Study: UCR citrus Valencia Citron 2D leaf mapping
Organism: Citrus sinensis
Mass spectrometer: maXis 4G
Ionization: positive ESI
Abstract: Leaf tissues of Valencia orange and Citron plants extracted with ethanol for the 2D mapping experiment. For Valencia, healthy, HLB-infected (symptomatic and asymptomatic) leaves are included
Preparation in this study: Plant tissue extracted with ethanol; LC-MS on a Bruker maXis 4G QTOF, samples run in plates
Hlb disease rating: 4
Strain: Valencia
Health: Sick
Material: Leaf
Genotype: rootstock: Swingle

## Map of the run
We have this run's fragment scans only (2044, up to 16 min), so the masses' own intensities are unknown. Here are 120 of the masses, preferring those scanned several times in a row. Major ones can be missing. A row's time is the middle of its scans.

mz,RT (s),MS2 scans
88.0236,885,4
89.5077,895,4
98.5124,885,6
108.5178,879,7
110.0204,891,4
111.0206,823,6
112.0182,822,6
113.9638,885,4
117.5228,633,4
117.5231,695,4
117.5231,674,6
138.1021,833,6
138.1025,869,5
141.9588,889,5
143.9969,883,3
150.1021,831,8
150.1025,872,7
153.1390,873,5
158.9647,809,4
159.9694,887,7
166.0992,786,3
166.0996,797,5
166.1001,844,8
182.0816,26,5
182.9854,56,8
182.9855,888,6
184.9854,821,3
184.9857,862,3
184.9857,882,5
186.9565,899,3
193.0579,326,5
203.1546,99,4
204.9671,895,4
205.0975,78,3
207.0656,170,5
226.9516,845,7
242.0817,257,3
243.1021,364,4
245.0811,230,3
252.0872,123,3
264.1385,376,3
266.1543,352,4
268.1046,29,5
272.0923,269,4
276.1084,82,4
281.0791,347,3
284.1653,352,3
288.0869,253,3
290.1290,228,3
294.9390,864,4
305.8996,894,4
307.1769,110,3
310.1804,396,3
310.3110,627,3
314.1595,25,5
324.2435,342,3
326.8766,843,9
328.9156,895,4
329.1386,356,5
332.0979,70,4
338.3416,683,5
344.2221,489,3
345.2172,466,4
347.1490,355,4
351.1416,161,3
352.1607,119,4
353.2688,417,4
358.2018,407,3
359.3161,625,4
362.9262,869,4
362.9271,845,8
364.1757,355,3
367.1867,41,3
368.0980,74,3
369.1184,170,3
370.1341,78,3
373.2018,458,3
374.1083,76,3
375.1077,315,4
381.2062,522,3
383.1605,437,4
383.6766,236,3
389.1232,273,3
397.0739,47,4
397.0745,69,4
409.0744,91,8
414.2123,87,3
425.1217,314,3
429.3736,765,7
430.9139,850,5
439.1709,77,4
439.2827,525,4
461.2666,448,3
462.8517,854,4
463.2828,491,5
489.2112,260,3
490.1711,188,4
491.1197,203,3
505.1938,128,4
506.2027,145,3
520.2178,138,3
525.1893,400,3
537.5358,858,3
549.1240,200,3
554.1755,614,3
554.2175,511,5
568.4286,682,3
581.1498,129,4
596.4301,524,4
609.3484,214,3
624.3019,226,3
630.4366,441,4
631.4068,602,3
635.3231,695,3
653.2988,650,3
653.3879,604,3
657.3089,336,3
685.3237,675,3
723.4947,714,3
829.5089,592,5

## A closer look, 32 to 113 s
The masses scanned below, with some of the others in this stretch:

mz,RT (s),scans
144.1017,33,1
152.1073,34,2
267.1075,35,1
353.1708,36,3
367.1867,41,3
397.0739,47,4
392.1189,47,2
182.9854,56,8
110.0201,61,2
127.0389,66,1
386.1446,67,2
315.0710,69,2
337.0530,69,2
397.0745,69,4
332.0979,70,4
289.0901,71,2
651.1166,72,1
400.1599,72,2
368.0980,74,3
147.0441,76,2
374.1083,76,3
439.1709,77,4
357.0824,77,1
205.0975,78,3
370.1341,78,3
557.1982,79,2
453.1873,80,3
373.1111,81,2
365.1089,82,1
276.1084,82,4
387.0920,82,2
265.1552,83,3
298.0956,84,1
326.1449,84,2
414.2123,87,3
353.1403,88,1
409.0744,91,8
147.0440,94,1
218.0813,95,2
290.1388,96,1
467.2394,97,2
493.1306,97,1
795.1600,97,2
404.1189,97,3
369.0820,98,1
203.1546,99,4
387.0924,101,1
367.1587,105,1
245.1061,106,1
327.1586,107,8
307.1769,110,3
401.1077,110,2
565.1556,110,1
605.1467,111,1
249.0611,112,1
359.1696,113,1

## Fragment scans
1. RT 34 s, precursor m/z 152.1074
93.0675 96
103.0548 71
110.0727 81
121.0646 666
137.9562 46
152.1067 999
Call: The ion is C9H14NO+. Estimated probability 1.00.
Peaks:
  103.0548 C8H7+
  121.0646 C8H9O+ (CH5N lost)
  152.1067 C9H14NO+ precursor

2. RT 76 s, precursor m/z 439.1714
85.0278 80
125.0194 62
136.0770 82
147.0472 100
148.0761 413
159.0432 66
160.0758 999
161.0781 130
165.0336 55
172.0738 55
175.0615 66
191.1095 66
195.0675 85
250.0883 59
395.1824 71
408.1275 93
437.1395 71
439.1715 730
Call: Likely formula C20H26N2O9 ([M+H]+, ion C20H27N2O9+). This scan alone may not settle the call. Estimated probability 0.93.
Structure candidates for C20H26N2O9 [M+H]+, most likely first:
  0.16 CNCCc1c[nH]c2ccc(OC3OC(COC(=O)CC(=O)O)C(O)C(O)C3O)cc12 (in silico)
  0.84 none of these
Peaks:
  85.0278 C4H5O2+
  148.0761 C9H10NO+
  160.0758 C10H10NO+
  395.1824 C19H27N2O7+ (CO2 lost)
  439.1715 C20H27N2O9+ precursor

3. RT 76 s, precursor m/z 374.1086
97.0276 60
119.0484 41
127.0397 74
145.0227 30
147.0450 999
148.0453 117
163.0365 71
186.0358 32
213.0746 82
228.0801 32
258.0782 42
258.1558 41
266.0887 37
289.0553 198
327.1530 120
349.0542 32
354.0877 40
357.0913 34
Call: Best ion formula, uncertain: C15H20NO10+. Estimated probability 0.63.
Peaks:
  97.0276 C5H5O2+
  119.0484 C8H7O+
  127.0397 C6H7O3+
  147.0450 C9H7O2+
  289.0553 C11H13O9+ (C4H7NO lost)

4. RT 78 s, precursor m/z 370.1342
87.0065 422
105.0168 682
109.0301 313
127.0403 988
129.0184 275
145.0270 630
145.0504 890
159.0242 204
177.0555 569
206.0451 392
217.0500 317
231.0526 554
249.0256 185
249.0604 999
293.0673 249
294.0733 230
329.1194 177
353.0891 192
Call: Best ion formula, uncertain: C13H24NO11+. This scan alone may not settle the call.

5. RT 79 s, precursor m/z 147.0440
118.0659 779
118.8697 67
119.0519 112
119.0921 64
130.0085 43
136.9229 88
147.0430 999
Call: The ion is C9H7O2+. This scan alone may not settle the call.

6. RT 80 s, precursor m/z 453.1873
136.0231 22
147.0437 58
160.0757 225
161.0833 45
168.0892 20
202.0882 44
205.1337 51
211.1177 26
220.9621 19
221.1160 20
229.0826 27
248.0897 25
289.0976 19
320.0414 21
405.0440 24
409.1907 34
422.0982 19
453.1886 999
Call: Likely formula C21H28N2O9 ([M+H]+, ion C21H29N2O9+). This scan alone may not settle the call. Estimated probability 0.90.
Structure candidates for C21H28N2O9 [M+H]+, most likely first:
  0.10 CN(C)CCc1c[nH]c2ccc(OC3OC(COC(=O)CC(=O)O)C(O)C(O)C3O)cc12 (in silico)
  0.05 CN(C)CCc1c[nH]c2cccc(OC3OC(COC(=O)CC(=O)O)C(O)C(O)C3O)c12 (in silico)
  0.85 none of these
Peaks:
  147.0437 C9H7O2+
  160.0757 C10H10NO+
  161.0833 C10H11NO+•
  205.1337 C12H17N2O+
  211.1177 C8H19O6+
  229.0826 C9H13N2O5+
  289.0976 C18H13N2O2+
  453.1886 C21H29N2O9+ precursor

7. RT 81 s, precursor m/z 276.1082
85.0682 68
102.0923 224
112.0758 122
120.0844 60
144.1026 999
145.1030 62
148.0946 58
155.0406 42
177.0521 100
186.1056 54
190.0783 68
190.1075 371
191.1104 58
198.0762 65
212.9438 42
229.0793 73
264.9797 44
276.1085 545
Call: The ion is C11H18NO7+. This scan alone may not settle the call. Estimated probability 0.91.
Peaks:
  102.0923 C5H12NO+
  112.0758 C6H10NO+
  144.1026 C7H14NO2+
  190.1075 C8H16NO4+ (C3H2O3 lost)
  198.0762 C9H12NO4+ (C2H6O3 lost)
  276.1085 C11H18NO7+ precursor

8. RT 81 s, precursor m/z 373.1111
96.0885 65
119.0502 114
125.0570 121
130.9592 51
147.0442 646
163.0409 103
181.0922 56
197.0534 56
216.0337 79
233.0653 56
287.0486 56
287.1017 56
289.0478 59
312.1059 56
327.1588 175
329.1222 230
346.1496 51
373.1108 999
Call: Best ion formula, uncertain: C14H22NaO10+. This scan alone may not settle the call. Estimated probability 0.88.
Peaks:
  119.0502 C8H7O+
  125.0570 C5H10NaO2+
  147.0442 C9H7O2+
  233.0653 C9H13O7+
  329.1222 C13H22NaO8+ (CO2 lost)
  373.1108 C14H22NaO10+ precursor

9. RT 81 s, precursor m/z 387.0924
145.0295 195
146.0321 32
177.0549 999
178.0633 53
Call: Likely O-Feruloylgalactaric acid, COc1cc(C=CC(=O)OC(C(=O)O)C(O)C(O)C(O)C(=O)O)ccc1O (C16H18O11, [M+H]+). Estimated probability 0.76. Likely class: Organooxygen compounds. This ion alone may not settle the call.
Peaks:
  145.0295 C9H5O2+
  177.0549 C10H9O3+ feruloyl acylium

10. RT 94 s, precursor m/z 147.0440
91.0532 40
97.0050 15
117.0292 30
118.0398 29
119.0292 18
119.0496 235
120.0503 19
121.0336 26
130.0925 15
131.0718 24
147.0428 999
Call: The ion is C9H7O2+. Estimated probability 1.00.
Peaks:
  119.0496 C8H7O+ (CO lost)
  147.0428 C9H7O2+ precursor

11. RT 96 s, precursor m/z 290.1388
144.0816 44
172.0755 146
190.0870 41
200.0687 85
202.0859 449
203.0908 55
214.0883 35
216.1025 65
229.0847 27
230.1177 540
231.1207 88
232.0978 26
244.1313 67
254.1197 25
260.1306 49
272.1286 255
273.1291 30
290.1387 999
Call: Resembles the [M+H]+ spectrum of Dubinidine (COc1c2c(nc3ccccc13)OC(C(C)(O)CO)C2, m/z 276.1230); the precursor differs by +CH2. (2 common, 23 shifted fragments) That gives C16H19NO4 ([M+H]+). The scaffold is a hypothesis.
Peaks:
  144.0816 C10H10N+
  172.0755 C11H10NO+
  190.0870 C11H12NO2+
  202.0859 C12H12NO2+ (C4H8O2 lost)
  216.1025 C13H14NO2+ (C3H6O2 lost)
  230.1177 C14H16NO2+ (C2H4O2 lost)
  232.0978 C13H14NO3+ (C3H6O lost)
  272.1286 C16H18NO3+ (H2O lost)
  290.1387 C16H20NO4+ precursor

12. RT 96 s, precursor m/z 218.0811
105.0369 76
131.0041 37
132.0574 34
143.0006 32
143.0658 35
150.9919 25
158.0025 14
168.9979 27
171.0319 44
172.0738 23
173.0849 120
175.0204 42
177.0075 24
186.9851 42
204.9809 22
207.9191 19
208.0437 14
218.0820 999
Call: The ion is C12H12NO3+. This scan alone may not settle the call.

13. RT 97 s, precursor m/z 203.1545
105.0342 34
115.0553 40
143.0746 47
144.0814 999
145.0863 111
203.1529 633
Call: Mass differences fit C3H9N to 144.0814. By mass alone: 144.0814 C10H10N+. Ranked ion formulas (unconfirmed): C13H19N2+, score 0.35. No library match.

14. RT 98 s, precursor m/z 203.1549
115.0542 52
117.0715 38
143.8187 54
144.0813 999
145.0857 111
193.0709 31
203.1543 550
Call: Likely formula C13H18N2 ([M+H]+, ion C13H19N2+). Estimated probability 0.84. Likely class: Indoles and derivatives. This scan alone may not settle the call.
Peaks:
  115.0542 C9H7+ (C4H12N2 lost)
  144.0813 C10H10N+ (C3H9N lost)
  203.1543 C13H19N2+ precursor

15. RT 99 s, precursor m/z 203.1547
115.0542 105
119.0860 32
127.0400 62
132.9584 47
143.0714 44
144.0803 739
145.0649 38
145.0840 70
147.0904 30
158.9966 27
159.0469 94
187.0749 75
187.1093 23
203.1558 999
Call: Likely formula C13H18N2 ([M+H]+, ion C13H19N2+). Estimated probability 0.84. Likely class: Indoles and derivatives. This scan alone may not settle the call.
Peaks:
  115.0542 C9H7+ (C4H12N2 lost)
  119.0860 C9H11+ (C4H8N2 lost)
  144.0803 C10H10N+ (C3H9N lost)
  203.1558 C13H19N2+ precursor

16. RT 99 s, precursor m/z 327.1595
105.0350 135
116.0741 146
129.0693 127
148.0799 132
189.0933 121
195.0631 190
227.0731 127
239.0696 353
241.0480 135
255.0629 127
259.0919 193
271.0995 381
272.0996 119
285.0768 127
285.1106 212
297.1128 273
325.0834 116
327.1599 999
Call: Likely formula C20H22O4 ([M+H]+, ion C20H23O4+).

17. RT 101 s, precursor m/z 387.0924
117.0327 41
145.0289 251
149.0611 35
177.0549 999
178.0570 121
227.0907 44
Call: Tentatively O-Feruloylgalactaric acid, COc1cc(C=CC(=O)OC(C(=O)O)C(O)C(O)C(O)C(=O)O)ccc1O (C16H18O11, [M+H]+). Estimated probability 0.50.
Structure candidates for C16H18O11 [M+H]+, most likely first:
  0.50 O-Feruloylgalactaric acid, COc1cc(C=CC(=O)OC(C(=O)O)C(O)C(O)C(O)C(=O)O)ccc1O
  0.50 none of these
Peaks:
  117.0327 C8H5O+
  145.0289 C9H5O2+
  177.0549 C10H9O3+

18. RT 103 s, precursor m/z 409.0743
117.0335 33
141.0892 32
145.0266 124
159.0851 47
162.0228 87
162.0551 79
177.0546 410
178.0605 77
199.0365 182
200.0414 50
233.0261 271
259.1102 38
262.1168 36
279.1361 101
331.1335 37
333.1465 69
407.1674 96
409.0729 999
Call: Best ion formula, uncertain: C16H18NaO11+. This scan alone may not settle the call.

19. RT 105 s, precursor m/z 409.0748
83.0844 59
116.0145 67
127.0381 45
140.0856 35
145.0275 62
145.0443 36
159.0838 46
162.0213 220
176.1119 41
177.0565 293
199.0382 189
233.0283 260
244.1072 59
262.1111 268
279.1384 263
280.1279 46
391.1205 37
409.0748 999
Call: Best ion formula, uncertain: C16H18NaO11+. This scan alone may not settle the call.

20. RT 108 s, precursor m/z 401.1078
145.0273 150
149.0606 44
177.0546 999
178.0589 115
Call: Likely formula C17H20O11 ([M+H]+, ion C17H21O11+). This ion alone may not settle the call. Estimated probability 0.84.
Peaks:
  149.0606 C9H9O2+
  177.0546 C10H9O3+

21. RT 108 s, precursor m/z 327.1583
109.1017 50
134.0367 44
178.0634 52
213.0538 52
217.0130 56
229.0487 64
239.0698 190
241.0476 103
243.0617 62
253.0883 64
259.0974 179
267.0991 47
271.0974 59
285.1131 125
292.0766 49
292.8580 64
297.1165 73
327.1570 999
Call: By mass alone: 109.1017 C8H13+. Ranked ion formulas (unconfirmed): C20H23O4+, score 0.20. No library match.

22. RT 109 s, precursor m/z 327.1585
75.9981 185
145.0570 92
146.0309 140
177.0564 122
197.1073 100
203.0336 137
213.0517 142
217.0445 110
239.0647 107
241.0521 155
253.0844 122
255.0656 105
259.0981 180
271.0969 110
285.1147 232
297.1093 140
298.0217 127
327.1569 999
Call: Mass differences fit C4H8 to 271.0969. No confident formula. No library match.

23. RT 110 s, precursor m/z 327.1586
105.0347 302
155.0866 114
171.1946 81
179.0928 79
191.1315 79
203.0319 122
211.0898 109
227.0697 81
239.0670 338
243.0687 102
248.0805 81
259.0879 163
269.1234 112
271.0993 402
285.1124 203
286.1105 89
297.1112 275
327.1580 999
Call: Best ion formula, uncertain: C20H23O4+. This scan alone may not settle the call.

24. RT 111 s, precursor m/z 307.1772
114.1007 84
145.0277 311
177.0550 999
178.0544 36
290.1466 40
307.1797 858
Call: Ranked ion formulas (unconfirmed): C15H23N4O3+, score 0.26. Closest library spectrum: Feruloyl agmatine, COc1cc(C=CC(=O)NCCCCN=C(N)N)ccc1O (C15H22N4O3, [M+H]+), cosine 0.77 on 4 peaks; too weak to name it.

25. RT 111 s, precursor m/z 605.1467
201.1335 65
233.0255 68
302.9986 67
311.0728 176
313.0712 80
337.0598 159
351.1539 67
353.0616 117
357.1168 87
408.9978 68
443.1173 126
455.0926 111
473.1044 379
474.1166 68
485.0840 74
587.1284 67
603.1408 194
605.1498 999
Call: Best ion formula, uncertain: C26H30NaO15+. This scan alone may not settle the call.

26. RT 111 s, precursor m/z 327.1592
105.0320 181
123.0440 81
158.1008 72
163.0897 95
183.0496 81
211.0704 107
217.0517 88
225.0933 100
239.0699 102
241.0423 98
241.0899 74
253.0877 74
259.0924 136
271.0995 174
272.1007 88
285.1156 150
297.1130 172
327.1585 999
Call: Likely formula C20H22O4 ([M+H]+, ion C20H23O4+).

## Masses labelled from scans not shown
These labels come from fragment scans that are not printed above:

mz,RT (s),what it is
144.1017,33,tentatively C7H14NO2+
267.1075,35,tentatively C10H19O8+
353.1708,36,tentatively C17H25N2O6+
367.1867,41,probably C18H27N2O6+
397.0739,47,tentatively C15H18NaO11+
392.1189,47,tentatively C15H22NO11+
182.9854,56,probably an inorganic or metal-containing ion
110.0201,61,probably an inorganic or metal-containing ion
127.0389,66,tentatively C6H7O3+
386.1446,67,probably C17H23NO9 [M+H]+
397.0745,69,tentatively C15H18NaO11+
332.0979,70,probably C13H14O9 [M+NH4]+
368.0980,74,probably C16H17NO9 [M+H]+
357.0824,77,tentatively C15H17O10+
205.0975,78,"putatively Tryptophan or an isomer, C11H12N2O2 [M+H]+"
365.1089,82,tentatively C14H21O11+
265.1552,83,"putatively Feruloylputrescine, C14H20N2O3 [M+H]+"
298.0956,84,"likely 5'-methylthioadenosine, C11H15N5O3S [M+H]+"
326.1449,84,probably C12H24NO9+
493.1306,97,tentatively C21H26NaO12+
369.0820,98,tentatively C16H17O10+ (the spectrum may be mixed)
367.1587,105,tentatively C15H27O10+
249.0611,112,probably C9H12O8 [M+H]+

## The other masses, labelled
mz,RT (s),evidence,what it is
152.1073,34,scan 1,C9H14NO+
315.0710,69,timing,probably [M+H]+ of the molecule that gives 332.0979 (C13H14O9)
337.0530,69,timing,probably [M+Na]+ of the molecule that gives 332.0979 (C13H14O9)
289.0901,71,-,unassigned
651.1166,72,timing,probably [2M+Na]+ of the molecule that gives 332.0979 (C13H14O9)
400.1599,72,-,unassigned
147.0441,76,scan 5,probably C9H7O2+
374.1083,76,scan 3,tentatively C15H20NO10+
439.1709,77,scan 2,probably C20H26N2O9 [M+H]+
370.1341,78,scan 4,tentatively C13H24NO11+
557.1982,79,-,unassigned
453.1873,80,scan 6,probably C21H28N2O9 [M+H]+
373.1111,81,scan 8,tentatively C14H22NaO10+
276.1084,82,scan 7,probably C11H18NO7+
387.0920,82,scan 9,"likely O-Feruloylgalactaric acid, C16H18O11 [M+H]+"
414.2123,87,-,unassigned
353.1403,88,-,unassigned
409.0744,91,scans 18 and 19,tentatively C16H18NaO11+
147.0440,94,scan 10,C9H7O2+
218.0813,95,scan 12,probably C12H12NO3+
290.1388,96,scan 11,probably C16H19NO4 [M+H]+
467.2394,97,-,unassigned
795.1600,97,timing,probably [2M+Na]+ of the molecule that gives 387.0924 (tentatively O-Feruloylgalactaric acid)
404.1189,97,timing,probably [M+NH4]+ of the molecule that gives 387.0924 (tentatively O-Feruloylgalactaric acid)
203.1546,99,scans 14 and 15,probably C13H18N2 [M+H]+
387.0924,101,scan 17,"tentatively O-Feruloylgalactaric acid, C16H18O11 [M+H]+"
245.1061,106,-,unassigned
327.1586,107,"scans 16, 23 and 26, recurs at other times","probably C20H22O4 [M+H]+ (perhaps background, or a peak's tail)"
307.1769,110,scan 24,unassigned
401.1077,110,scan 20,probably C17H20O11 [M+H]+
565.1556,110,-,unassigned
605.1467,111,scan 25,tentatively C26H30NaO15+
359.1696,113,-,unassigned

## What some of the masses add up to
- At 70 s, 4 masses probably come from one molecule, C13H14O9: 332.0979 [M+NH4]+, 315.0710 [M+H]+, 337.0530 [M+Na]+ and 651.1166 [2M+Na]+.
- At 101 s, 3 masses probably come from one molecule, tentatively O-Feruloylgalactaric acid (C16H18O11): 387.0924 [M+H]+, 404.1189 [M+NH4]+ and 795.1600 [2M+Na]+.